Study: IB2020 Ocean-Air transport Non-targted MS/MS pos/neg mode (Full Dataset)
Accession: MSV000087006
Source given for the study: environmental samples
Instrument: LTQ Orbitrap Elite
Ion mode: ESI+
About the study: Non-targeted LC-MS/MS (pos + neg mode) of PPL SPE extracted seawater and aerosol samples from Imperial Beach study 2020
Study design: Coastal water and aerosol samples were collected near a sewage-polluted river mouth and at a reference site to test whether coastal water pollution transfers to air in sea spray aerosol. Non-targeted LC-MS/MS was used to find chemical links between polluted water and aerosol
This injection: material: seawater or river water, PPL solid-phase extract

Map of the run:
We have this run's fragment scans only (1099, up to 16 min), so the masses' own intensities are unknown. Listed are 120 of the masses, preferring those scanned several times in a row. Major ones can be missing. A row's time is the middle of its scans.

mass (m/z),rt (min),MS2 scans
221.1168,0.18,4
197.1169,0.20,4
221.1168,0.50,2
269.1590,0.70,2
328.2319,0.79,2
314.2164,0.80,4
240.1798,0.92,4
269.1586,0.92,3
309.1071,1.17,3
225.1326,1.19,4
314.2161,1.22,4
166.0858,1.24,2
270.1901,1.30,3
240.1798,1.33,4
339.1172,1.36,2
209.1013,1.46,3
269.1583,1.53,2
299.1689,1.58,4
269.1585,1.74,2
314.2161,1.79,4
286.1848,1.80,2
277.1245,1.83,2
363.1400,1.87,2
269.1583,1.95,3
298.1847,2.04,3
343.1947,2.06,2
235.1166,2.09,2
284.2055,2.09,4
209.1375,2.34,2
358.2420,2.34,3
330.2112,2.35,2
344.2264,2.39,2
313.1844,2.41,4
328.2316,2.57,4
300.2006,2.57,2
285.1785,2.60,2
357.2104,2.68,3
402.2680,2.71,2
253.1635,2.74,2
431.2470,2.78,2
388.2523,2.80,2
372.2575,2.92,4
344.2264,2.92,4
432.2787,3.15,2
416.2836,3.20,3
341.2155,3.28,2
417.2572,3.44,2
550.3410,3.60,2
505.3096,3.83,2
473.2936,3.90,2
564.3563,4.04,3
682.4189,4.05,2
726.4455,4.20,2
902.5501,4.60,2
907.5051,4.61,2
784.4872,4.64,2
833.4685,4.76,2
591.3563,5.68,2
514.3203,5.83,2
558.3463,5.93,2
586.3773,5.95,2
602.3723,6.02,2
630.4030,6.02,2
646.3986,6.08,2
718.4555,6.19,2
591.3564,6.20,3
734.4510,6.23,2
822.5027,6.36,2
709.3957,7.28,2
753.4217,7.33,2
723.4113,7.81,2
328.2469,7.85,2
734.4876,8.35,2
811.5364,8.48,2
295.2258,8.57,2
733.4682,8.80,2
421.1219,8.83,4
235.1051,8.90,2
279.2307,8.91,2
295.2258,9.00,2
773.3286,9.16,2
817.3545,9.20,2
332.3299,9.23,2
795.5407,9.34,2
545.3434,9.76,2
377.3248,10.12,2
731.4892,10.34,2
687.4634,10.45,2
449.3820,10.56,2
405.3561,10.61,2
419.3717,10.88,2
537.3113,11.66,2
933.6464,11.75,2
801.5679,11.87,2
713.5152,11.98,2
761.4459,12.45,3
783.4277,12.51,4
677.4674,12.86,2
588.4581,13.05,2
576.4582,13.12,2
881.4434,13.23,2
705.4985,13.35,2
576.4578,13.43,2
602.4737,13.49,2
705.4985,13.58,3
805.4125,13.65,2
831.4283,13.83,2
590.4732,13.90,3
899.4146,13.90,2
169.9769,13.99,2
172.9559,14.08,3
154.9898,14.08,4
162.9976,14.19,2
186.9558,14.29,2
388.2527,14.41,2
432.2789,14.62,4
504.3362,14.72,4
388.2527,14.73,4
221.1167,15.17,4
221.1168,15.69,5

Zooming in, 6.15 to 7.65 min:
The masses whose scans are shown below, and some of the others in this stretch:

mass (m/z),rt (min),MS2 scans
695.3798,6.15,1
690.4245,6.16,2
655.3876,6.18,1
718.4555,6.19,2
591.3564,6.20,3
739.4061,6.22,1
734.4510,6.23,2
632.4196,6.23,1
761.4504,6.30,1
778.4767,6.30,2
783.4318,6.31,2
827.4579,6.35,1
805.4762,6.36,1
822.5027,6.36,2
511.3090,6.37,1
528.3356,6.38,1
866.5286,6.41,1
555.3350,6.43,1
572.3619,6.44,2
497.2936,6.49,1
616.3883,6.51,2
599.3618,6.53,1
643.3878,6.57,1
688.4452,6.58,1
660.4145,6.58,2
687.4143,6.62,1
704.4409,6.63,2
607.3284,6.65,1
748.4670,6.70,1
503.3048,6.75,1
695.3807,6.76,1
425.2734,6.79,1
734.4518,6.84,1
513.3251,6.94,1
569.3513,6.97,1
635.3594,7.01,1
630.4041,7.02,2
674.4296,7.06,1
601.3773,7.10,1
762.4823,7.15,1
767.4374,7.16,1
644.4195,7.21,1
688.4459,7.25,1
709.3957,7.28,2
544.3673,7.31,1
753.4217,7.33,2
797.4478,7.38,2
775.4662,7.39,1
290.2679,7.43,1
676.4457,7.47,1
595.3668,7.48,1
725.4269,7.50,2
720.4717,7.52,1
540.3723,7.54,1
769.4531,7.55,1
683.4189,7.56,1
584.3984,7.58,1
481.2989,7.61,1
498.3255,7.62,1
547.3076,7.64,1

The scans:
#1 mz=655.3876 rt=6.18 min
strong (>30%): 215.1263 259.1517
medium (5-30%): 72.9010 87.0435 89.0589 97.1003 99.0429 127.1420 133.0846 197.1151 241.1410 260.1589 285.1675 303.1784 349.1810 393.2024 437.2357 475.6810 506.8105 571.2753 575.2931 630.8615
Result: Ion formula probably C31H59O14+.
Peak assignments:
  87.0435 C4H7O2+
  89.0589 C4H9O2+
  97.1003 C7H13+
  99.0429 C5H7O2+
  133.0846 C6H13O3+
  197.1151 C11H17O3+
  215.1263 C11H19O4+
  241.1410 C13H21O4+
  259.1517 C13H23O5+
  285.1675 C15H25O5+
  303.1784 C15H27O6+
  437.2357 C20H37O10+

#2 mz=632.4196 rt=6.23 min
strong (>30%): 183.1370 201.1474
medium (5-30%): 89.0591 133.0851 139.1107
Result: Ion C29H62NO13+, likely [M+NH4]+ of C29H58O13; structure open.
Peak assignments:
  89.0591 C4H9O2+
  133.0851 C6H13O3+
  139.1107 C9H15O+
  183.1370 C11H19O2+
  201.1474 C11H21O3+

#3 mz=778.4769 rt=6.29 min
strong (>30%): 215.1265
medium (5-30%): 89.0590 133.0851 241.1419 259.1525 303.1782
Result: Ion C35H72NO17+, likely [M+NH4]+ of C35H68O17; structure open.
Candidates for C35H68O17 [M+NH4]+, with the chance of each:
  O=C(O)CCCCCCCC(=O)OCCOCCOCCOCCOCCOCCOCCOCCOCCOCCOCCOCCOCCO (in silico), p=0.22
  other, p=0.78
Peak assignments:
  89.0590 C4H9O2+
  133.0851 C6H13O3+
  215.1265 C11H19O4+
  241.1419 C13H21O4+
  259.1525 C13H23O5+
  303.1782 C15H27O6+

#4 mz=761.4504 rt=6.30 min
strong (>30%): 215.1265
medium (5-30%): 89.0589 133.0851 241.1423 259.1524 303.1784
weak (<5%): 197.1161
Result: Elutes with scan 3, and the two masses fit one molecule, C35H68O17, as [M+NH4]+ there and [M+H]+ here. That would make the ion C35H69O17+.
Peak assignments:
  89.0589 C4H9O2+
  133.0851 C6H13O3+
  197.1161 C11H17O3+
  215.1265 C11H19O4+
  241.1423 C13H21O4+
  259.1524 C13H23O5+
  303.1784 C15H27O6+

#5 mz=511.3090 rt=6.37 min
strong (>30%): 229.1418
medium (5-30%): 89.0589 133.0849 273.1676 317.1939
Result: Ion C24H47O11+, likely [M+H]+ of C24H46O11; structure open.
Peak assignments:
  89.0589 C4H9O2+
  133.0849 C6H13O3+
  229.1418 C12H21O4+
  273.1676 C14H25O5+
  317.1939 C16H29O6+

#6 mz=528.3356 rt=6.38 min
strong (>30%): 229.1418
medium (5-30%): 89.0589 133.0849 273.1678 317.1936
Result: Appears at about the same time as scan 5, and the two masses fit one molecule, C24H46O11, as [M+H]+ there and [M+NH4]+ here. So this ion is probably C24H50NO11+.
Peak assignments:
  89.0589 C4H9O2+
  133.0849 C6H13O3+
  229.1418 C12H21O4+
  273.1678 C14H25O5+

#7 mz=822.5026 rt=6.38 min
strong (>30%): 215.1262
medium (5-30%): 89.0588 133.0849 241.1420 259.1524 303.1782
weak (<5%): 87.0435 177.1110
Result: Ion C37H76NO18+, likely [M+NH4]+ of C37H72O18; structure open.
Candidates for C37H72O18 [M+NH4]+, with the chance of each:
  O=C(O)CCCCCCCC(=O)OCCOCCOCCOCCOCCOCCOCCOCCOCCOCCOCCOCCOCCOCCO (in silico), p=0.17
  other, p=0.83
Peak assignments:
  87.0435 C4H7O2+
  89.0588 C4H9O2+
  133.0849 C6H13O3+
  215.1262 C11H19O4+
  241.1420 C13H21O4+
  259.1524 C13H23O5+
  303.1782 C15H27O6+

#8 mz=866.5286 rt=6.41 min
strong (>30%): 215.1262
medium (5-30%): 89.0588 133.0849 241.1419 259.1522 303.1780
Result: Ion C39H80NO19+, likely [M+NH4]+ of C39H76O19; structure open.
Candidates for C39H76O19 [M+NH4]+, with the chance of each:
  O=C(O)CCCCCCCC(=O)OCCOCCOCCOCCOCCOCCOCCOCCOCCOCCOCCOCCOCCOCCOCCO (in silico), p=0.20
  other, p=0.80
Peak assignments:
  89.0588 C4H9O2+
  133.0849 C6H13O3+
  215.1262 C11H19O4+
  241.1419 C13H21O4+
  259.1522 C13H23O5+
  303.1780 C15H27O6+

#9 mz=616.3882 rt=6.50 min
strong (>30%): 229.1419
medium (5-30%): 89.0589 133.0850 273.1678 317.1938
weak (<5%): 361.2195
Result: Ion C28H58NO13+, likely [M+NH4]+ of C28H54O13; structure open.
Candidates for C28H54O13 [M+NH4]+, with the chance of each:
  O=C(CCCCCCCCC(=O)OCCOCCOCCOCCOCCO)OCCOCCOCCOCCO (in silico), p=0.09
  O=C(O)CCCCCCCCC(=O)OCCOCCOCCOCCOCCOCCOCCOCCOCCO (in silico), p=0.07
  other, p=0.84
Peak assignments:
  89.0589 C4H9O2+
  133.0850 C6H13O3+
  229.1419 C12H21O4+
  273.1678 C14H25O5+
  317.1938 C16H29O6+

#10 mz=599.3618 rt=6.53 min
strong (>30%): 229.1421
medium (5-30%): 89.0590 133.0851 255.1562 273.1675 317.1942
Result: Appears at about the same time as scan 9, and together they fit one molecule, C28H54O13, as [M+NH4]+ there and [M+H]+ here. So this ion is probably C28H55O13+.
Peak assignments:
  89.0590 C4H9O2+
  133.0851 C6H13O3+
  229.1421 C12H21O4+
  273.1675 C14H25O5+
  317.1942 C16H29O6+

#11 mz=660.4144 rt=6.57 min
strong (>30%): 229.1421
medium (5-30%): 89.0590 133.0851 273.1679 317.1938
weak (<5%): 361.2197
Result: Ion C30H62NO14+, likely [M+NH4]+ of C30H58O14; structure open.
Candidates for C30H58O14 [M+NH4]+, with the chance of each:
  O=C(CCCCCCCCC(=O)OCCOCCOCCOCCOCCO)OCCOCCOCCOCCOCCO (in silico), p=0.11
  O=C(O)CCCCCCCCC(=O)OCCOCCOCCOCCOCCOCCOCCOCCOCCOCCO (in silico), p=0.05
  other, p=0.84
Peak assignments:
  89.0590 C4H9O2+
  133.0851 C6H13O3+
  229.1421 C12H21O4+
  273.1679 C14H25O5+
  317.1938 C16H29O6+
  361.2197 C18H33O7+

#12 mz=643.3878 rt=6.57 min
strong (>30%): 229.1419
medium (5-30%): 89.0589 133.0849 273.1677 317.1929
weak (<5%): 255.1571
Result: Comes out with scan 11, and the two masses fit one molecule, C30H58O14, as [M+NH4]+ there and [M+H]+ here. So this ion is probably C30H59O14+.
Peak assignments:
  89.0589 C4H9O2+
  133.0849 C6H13O3+
  229.1419 C12H21O4+
  255.1571 C14H23O4+
  273.1677 C14H25O5+
  317.1929 C16H29O6+

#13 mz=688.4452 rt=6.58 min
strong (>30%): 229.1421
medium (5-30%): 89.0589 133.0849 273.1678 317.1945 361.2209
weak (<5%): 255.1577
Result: Ion C32H66NO14+, likely [M+NH4]+ of C32H62O14; structure open. Class: Fatty Acyls.
Peak assignments:
  89.0589 C4H9O2+
  133.0849 C6H13O3+
  229.1421 C12H21O4+
  255.1577 C14H23O4+
  273.1678 C14H25O5+
  317.1945 C16H29O6+

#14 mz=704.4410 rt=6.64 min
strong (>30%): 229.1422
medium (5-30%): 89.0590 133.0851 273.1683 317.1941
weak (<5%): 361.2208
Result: Ion C32H66NO15+, likely [M+NH4]+ of C32H62O15; structure open.
Candidates for C32H62O15 [M+NH4]+, with the chance of each:
  O=C(O)CCCCCCCCC(=O)OCCOCCOCCOCCOCCOCCOCCOCCOCCOCCOCCO (in silico), p=0.12
  O=C(CCCCCCCCC(=O)OCCOCCOCCOCCOCCOCCO)OCCOCCOCCOCCOCCO (in silico), p=0.04
  other, p=0.84
Peak assignments:
  89.0590 C4H9O2+
  133.0851 C6H13O3+
  229.1422 C12H21O4+
  273.1683 C14H25O5+
  317.1941 C16H29O6+
  361.2208 C18H33O7+

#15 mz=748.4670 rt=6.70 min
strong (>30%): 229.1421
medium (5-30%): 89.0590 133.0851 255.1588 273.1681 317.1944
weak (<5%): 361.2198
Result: Ion C34H70NO16+, likely [M+NH4]+ of C34H66O16; structure open.
Candidates for C34H66O16 [M+NH4]+, with the chance of each:
  O=C(O)CCCCCCCCC(=O)OCCOCCOCCOCCOCCOCCOCCOCCOCCOCCOCCOCCO (in silico), p=0.09
  O=C(CCCCCCCCC(=O)OCCOCCOCCOCCOCCOCCO)OCCOCCOCCOCCOCCOCCO (in silico), p=0.07
  other, p=0.84
Peak assignments:
  89.0590 C4H9O2+
  133.0851 C6H13O3+
  229.1421 C12H21O4+
  273.1681 C14H25O5+
  317.1944 C16H29O6+
  361.2198 C18H33O7+

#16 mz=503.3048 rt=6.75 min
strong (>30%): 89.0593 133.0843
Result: [M+H]+ of C22H46O12: undecaethylene glycol, OCCOCCOCCOCCOCCOCCOCCOCCOCCOCCOCCO. Class: Organooxygen compounds.
Candidates for C22H46O12 [M+H]+, with the chance of each:
  undecaethylene glycol, OCCOCCOCCOCCOCCOCCOCCOCCOCCOCCOCCO, p=1.00
  other, p=0.00
Peak assignments:
  89.0593 C4H9O2+ (*CCOCCO)
  133.0843 C6H13O3+ (*CCOCCOCCO)

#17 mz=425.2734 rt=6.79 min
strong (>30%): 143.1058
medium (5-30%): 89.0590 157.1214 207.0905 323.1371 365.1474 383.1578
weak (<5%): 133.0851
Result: Ion formula probably C20H41O9+.
Peak assignments:
  89.0590 C4H9O2+
  133.0851 C6H13O3+
  143.1058 C8H15O2+
  157.1214 C9H17O2+

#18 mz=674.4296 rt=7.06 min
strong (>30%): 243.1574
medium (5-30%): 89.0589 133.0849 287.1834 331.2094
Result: Ion C31H64NO14+, likely [M+NH4]+ of C31H60O14; structure open.
Candidates for C31H60O14 [M+NH4]+, with the chance of each:
  O=C(O)CCCCCCCCCC(=O)OCCOCCOCCOCCOCCOCCOCCOCCOCCOCCO (in silico), p=0.09
  O=C(CCCCCCCCCC(=O)OCCOCCOCCOCCOCCOCCO)OCCOCCOCCOCCO (in silico), p=0.03
  other, p=0.88
Peak assignments:
  89.0589 C4H9O2+
  133.0849 C6H13O3+
  243.1574 C13H23O4+
  287.1834 C15H27O5+
  331.2094 C17H31O6+

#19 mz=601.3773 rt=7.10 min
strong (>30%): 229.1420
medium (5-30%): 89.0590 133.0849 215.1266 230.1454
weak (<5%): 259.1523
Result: Ion formula probably C28H57O13+. Another ion of the same compound would help confirm this.
Peak assignments:
  89.0590 C4H9O2+
  133.0849 C6H13O3+
  215.1266 C11H19O4+
  229.1420 C12H21O4+
  259.1523 C13H23O5+

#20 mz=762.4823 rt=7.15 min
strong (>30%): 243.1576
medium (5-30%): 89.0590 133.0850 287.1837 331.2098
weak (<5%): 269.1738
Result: Ion C35H72NO16+, likely [M+NH4]+ of C35H68O16; structure open.
Candidates for C35H68O16 [M+NH4]+, with the chance of each:
  O=C(O)CCCCCCCCCC(=O)OCCOCCOCCOCCOCCOCCOCCOCCOCCOCCOCCOCCO (in silico), p=0.19
  other, p=0.81
Peak assignments:
  89.0590 C4H9O2+
  133.0850 C6H13O3+
  243.1576 C13H23O4+
  269.1738 C15H25O4+
  287.1837 C15H27O5+
  331.2098 C17H31O6+

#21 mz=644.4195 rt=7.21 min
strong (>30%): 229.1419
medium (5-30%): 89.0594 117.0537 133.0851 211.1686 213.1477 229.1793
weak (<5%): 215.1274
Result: Ion C30H62NO13+, likely [M+NH4]+ of C30H58O13; structure open.
Peak assignments:
  89.0594 C4H9O2+
  117.0537 C5H9O3+
  133.0851 C6H13O3+
  211.1686 C13H23O2+
  213.1477 C12H21O3+
  229.1419 C12H21O4+

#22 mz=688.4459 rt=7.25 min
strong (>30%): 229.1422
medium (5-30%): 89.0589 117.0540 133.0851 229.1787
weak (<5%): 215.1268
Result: Ion C32H66NO14+, likely [M+NH4]+ of C32H62O14; structure open.
Peak assignments:
  89.0589 C4H9O2+
  117.0540 C5H9O3+
  133.0851 C6H13O3+
  215.1268 C11H19O4+
  229.1422 C12H21O4+
  229.1787 C13H25O3+

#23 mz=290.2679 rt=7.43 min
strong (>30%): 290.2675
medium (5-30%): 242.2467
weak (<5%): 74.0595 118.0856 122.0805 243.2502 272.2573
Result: Ion C16H36NO3+, likely [M+H]+ of C16H35NO3; structure open. Class: Organonitrogen compounds.
Candidates for C16H35NO3 [M+H]+, with the chance of each:
  N,N-bis(2-hydroxyethyl)dodecan-1-amine oxide, CCCCCCCCCCCC[N+]([O-])(CCO)CCO, p=0.46
  other, p=0.54
Peak assignments:
  74.0595 C3H8NO+
  118.0856 C5H12NO2+
  122.0805 C4H12NO3+
  242.2467 C15H32NO+ (CH4O2 lost)
  272.2573 C16H34NO2+ (H2O lost)
  290.2675 C16H36NO3+ precursor

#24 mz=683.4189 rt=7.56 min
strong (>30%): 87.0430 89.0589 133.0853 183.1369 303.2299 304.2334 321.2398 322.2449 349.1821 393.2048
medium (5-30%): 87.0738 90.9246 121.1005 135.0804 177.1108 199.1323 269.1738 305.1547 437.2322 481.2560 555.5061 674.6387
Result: The ion is C33H63O14+.
Peak assignments:
  87.0430 C4H7O2+
  89.0589 C4H9O2+
  121.1005 C9H13+
  133.0853 C6H13O3+
  135.0804 C9H11O+
  183.1369 C11H19O2+
  199.1323 C11H19O3+
  303.2299 C20H31O2+
  321.2398 C20H33O3+
  349.1821 C16H29O8+

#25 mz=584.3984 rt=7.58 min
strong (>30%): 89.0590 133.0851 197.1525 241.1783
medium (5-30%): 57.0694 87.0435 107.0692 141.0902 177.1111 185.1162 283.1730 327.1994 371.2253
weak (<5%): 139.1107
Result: Ion C28H58NO11+, likely [M+NH4]+ of C28H54O11; structure open.
Peak assignments:
  57.0694 C4H9+
  87.0435 C4H7O2+
  89.0590 C4H9O2+
  107.0692 C4H11O3+
  133.0851 C6H13O3+
  139.1107 C9H15O+
  141.0902 C8H13O2+
  185.1162 C10H17O3+
  197.1525 C12H21O2+
  241.1783 C14H25O3+
  283.1730 C12H27O7+
  327.1994 C14H31O8+
  371.2253 C16H35O9+

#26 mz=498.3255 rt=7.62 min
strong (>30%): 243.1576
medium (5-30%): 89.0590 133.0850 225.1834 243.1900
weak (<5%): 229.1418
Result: Ion C23H48NO10+, likely [M+NH4]+ of C23H44O10; structure open.
Candidates for C23H44O10 [M+NH4]+, with the chance of each:
  COC(=O)CCCCCCCCC(=O)OCCOCCOCCOCCOCCOCCO (in silico), p=0.11
  other, p=0.89
Peak assignments:
  89.0590 C4H9O2+
  133.0850 C6H13O3+
  225.1834 C14H25O2+
  229.1418 C12H21O4+
  243.1576 C13H23O4+

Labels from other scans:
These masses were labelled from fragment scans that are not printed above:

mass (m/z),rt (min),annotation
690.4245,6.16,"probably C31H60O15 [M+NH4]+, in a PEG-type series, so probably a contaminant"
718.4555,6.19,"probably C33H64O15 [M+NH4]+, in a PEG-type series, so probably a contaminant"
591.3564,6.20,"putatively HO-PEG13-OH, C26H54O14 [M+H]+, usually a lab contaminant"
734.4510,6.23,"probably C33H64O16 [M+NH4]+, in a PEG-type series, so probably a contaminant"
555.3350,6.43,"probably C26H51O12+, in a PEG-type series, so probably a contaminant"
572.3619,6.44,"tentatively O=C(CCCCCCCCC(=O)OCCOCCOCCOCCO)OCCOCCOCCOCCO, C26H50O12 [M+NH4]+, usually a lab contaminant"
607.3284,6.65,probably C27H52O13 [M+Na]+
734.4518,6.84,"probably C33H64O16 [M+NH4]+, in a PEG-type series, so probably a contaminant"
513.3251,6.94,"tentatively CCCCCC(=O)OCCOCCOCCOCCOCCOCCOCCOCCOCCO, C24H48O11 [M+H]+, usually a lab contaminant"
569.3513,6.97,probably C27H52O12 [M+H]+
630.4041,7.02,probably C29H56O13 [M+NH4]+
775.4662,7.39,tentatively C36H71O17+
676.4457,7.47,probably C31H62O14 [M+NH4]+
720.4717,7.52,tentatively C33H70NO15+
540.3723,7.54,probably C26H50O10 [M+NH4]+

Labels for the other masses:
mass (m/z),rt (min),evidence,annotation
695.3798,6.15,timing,"probably [M+Na]+ of the molecule that gives 690.4245 (C31H60O15), in a PEG-type series, so probably a contaminant"
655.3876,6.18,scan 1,tentatively C31H59O14+
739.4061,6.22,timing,"probably [M+Na]+ of the molecule that gives 734.4510 (C33H64O16), in a PEG-type series, so probably a contaminant"
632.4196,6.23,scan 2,probably C29H58O13 [M+NH4]+
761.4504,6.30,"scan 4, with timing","probably [M+H]+ of the molecule that gives 778.4767 (C35H68O17), in a PEG-type series, so probably a contaminant"
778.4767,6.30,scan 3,"probably C35H68O17 [M+NH4]+, in a PEG-type series, so probably a contaminant"
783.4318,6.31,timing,"probably [M+Na]+ of the molecule that gives 778.4767 (C35H68O17), in a PEG-type series, so probably a contaminant"
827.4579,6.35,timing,"probably [M+Na]+ of the molecule that gives 822.5027 (C37H72O18), in a PEG-type series, so probably a contaminant"
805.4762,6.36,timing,"probably [M+H]+ of the molecule that gives 822.5027 (C37H72O18), in a PEG-type series, so probably a contaminant"
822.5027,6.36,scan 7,"probably C37H72O18 [M+NH4]+, in a PEG-type series, so probably a contaminant"
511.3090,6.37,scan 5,"probably C24H46O11 [M+H]+, in a PEG-type series, so probably a contaminant"
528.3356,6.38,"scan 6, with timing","probably [M+NH4]+ of the molecule that gives 511.3090 (C24H46O11), in a PEG-type series, so probably a contaminant"
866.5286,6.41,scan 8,"probably C39H76O19 [M+NH4]+, in a PEG-type series, so probably a contaminant"
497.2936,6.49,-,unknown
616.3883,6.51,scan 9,"probably C28H54O13 [M+NH4]+, in a PEG-type series, so probably a contaminant"
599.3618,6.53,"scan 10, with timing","probably [M+H]+ of the molecule that gives 616.3883 (C28H54O13), in a PEG-type series, so probably a contaminant"
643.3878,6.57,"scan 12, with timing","probably [M+H]+ of the molecule that gives 660.4145 (C30H58O14), in a PEG-type series, so probably a contaminant"
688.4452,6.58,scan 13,probably C32H62O14 [M+NH4]+
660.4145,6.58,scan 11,"probably C30H58O14 [M+NH4]+, in a PEG-type series, so probably a contaminant"
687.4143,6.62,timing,"probably [M+H]+ of the molecule that gives 704.4409 (C32H62O15), in a PEG-type series, so probably a contaminant"
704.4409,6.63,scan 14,"probably C32H62O15 [M+NH4]+, in a PEG-type series, so probably a contaminant"
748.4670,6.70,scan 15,"probably C34H66O16 [M+NH4]+, in a PEG-type series, so probably a contaminant"
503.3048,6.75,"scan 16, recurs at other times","undecaethylene glycol, C22H46O12 [M+H]+, usually a lab contaminant (perhaps background, or a peak's tail)"
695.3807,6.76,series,"likely an ethoxylated polymer, one of a series with steps of C2H4O"
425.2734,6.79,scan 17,tentatively C20H41O9+
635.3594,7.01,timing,probably [M+Na]+ of the molecule that gives 630.4041 (C29H56O13)
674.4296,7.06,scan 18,probably C31H60O14 [M+NH4]+
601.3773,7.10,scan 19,tentatively C28H57O13+
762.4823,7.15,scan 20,probably C35H68O16 [M+NH4]+
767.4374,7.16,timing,probably [M+Na]+ of the molecule that gives 762.4823 (C35H68O16)
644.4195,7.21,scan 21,probably C30H58O13 [M+NH4]+
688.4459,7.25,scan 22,probably C32H62O14 [M+NH4]+
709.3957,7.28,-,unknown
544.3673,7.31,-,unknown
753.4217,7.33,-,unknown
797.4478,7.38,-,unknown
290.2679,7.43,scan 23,probably C16H35NO3 [M+H]+
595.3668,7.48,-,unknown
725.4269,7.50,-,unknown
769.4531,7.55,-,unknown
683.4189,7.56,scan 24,C33H63O14+
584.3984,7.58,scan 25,probably C28H54O11 [M+NH4]+
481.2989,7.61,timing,probably [M+H]+ of the molecule that gives 498.3255 (C23H44O10)
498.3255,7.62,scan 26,probably C23H44O10 [M+NH4]+
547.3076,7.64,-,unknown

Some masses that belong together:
- At 6.16 min, 2 masses probably come from one molecule, C31H60O15, in a PEG-type series, so probably a contaminant: 690.4245 [M+NH4]+ and 695.3798 [M+Na]+.
- At 6.23 min, 2 masses probably come from one molecule, C33H64O16, in a PEG-type series, so probably a contaminant: 734.4510 [M+NH4]+ and 739.4061 [M+Na]+.
- At 6.30 min, 3 masses probably come from one molecule, C35H68O17, in a PEG-type series, so probably a contaminant: 778.4767 [M+NH4]+, 761.4504 [M+H]+ and 783.4318 [M+Na]+.
- At 6.36 min, 3 masses probably come from one molecule, C37H72O18, in a PEG-type series, so probably a contaminant: 822.5027 [M+NH4]+, 805.4762 [M+H]+ and 827.4579 [M+Na]+.
- At 6.37 min, 2 masses probably come from one molecule, C24H46O11, in a PEG-type series, so probably a contaminant: 511.3090 [M+H]+ and 528.3356 [M+NH4]+.
- At 6.51 min, 2 masses probably come from one molecule, C28H54O13, in a PEG-type series, so probably a contaminant: 616.3883 [M+NH4]+ and 599.3618 [M+H]+.
- At 6.58 min, 2 masses probably come from one molecule, C30H58O14, in a PEG-type series, so probably a contaminant: 660.4145 [M+NH4]+ and 643.3878 [M+H]+.
- At 6.63 min, 2 masses probably come from one molecule, C32H62O15, in a PEG-type series, so probably a contaminant: 704.4409 [M+NH4]+ and 687.4143 [M+H]+.
- At 7.02 min, 2 masses probably come from one molecule, C29H56O13: 630.4041 [M+NH4]+ and 635.3594 [M+Na]+.
- At 7.15 min, 2 masses probably come from one molecule, C35H68O16: 762.4823 [M+NH4]+ and 767.4374 [M+Na]+.
- At 7.62 min, 2 masses probably come from one molecule, C23H44O10: 498.3255 [M+NH4]+ and 481.2989 [M+H]+.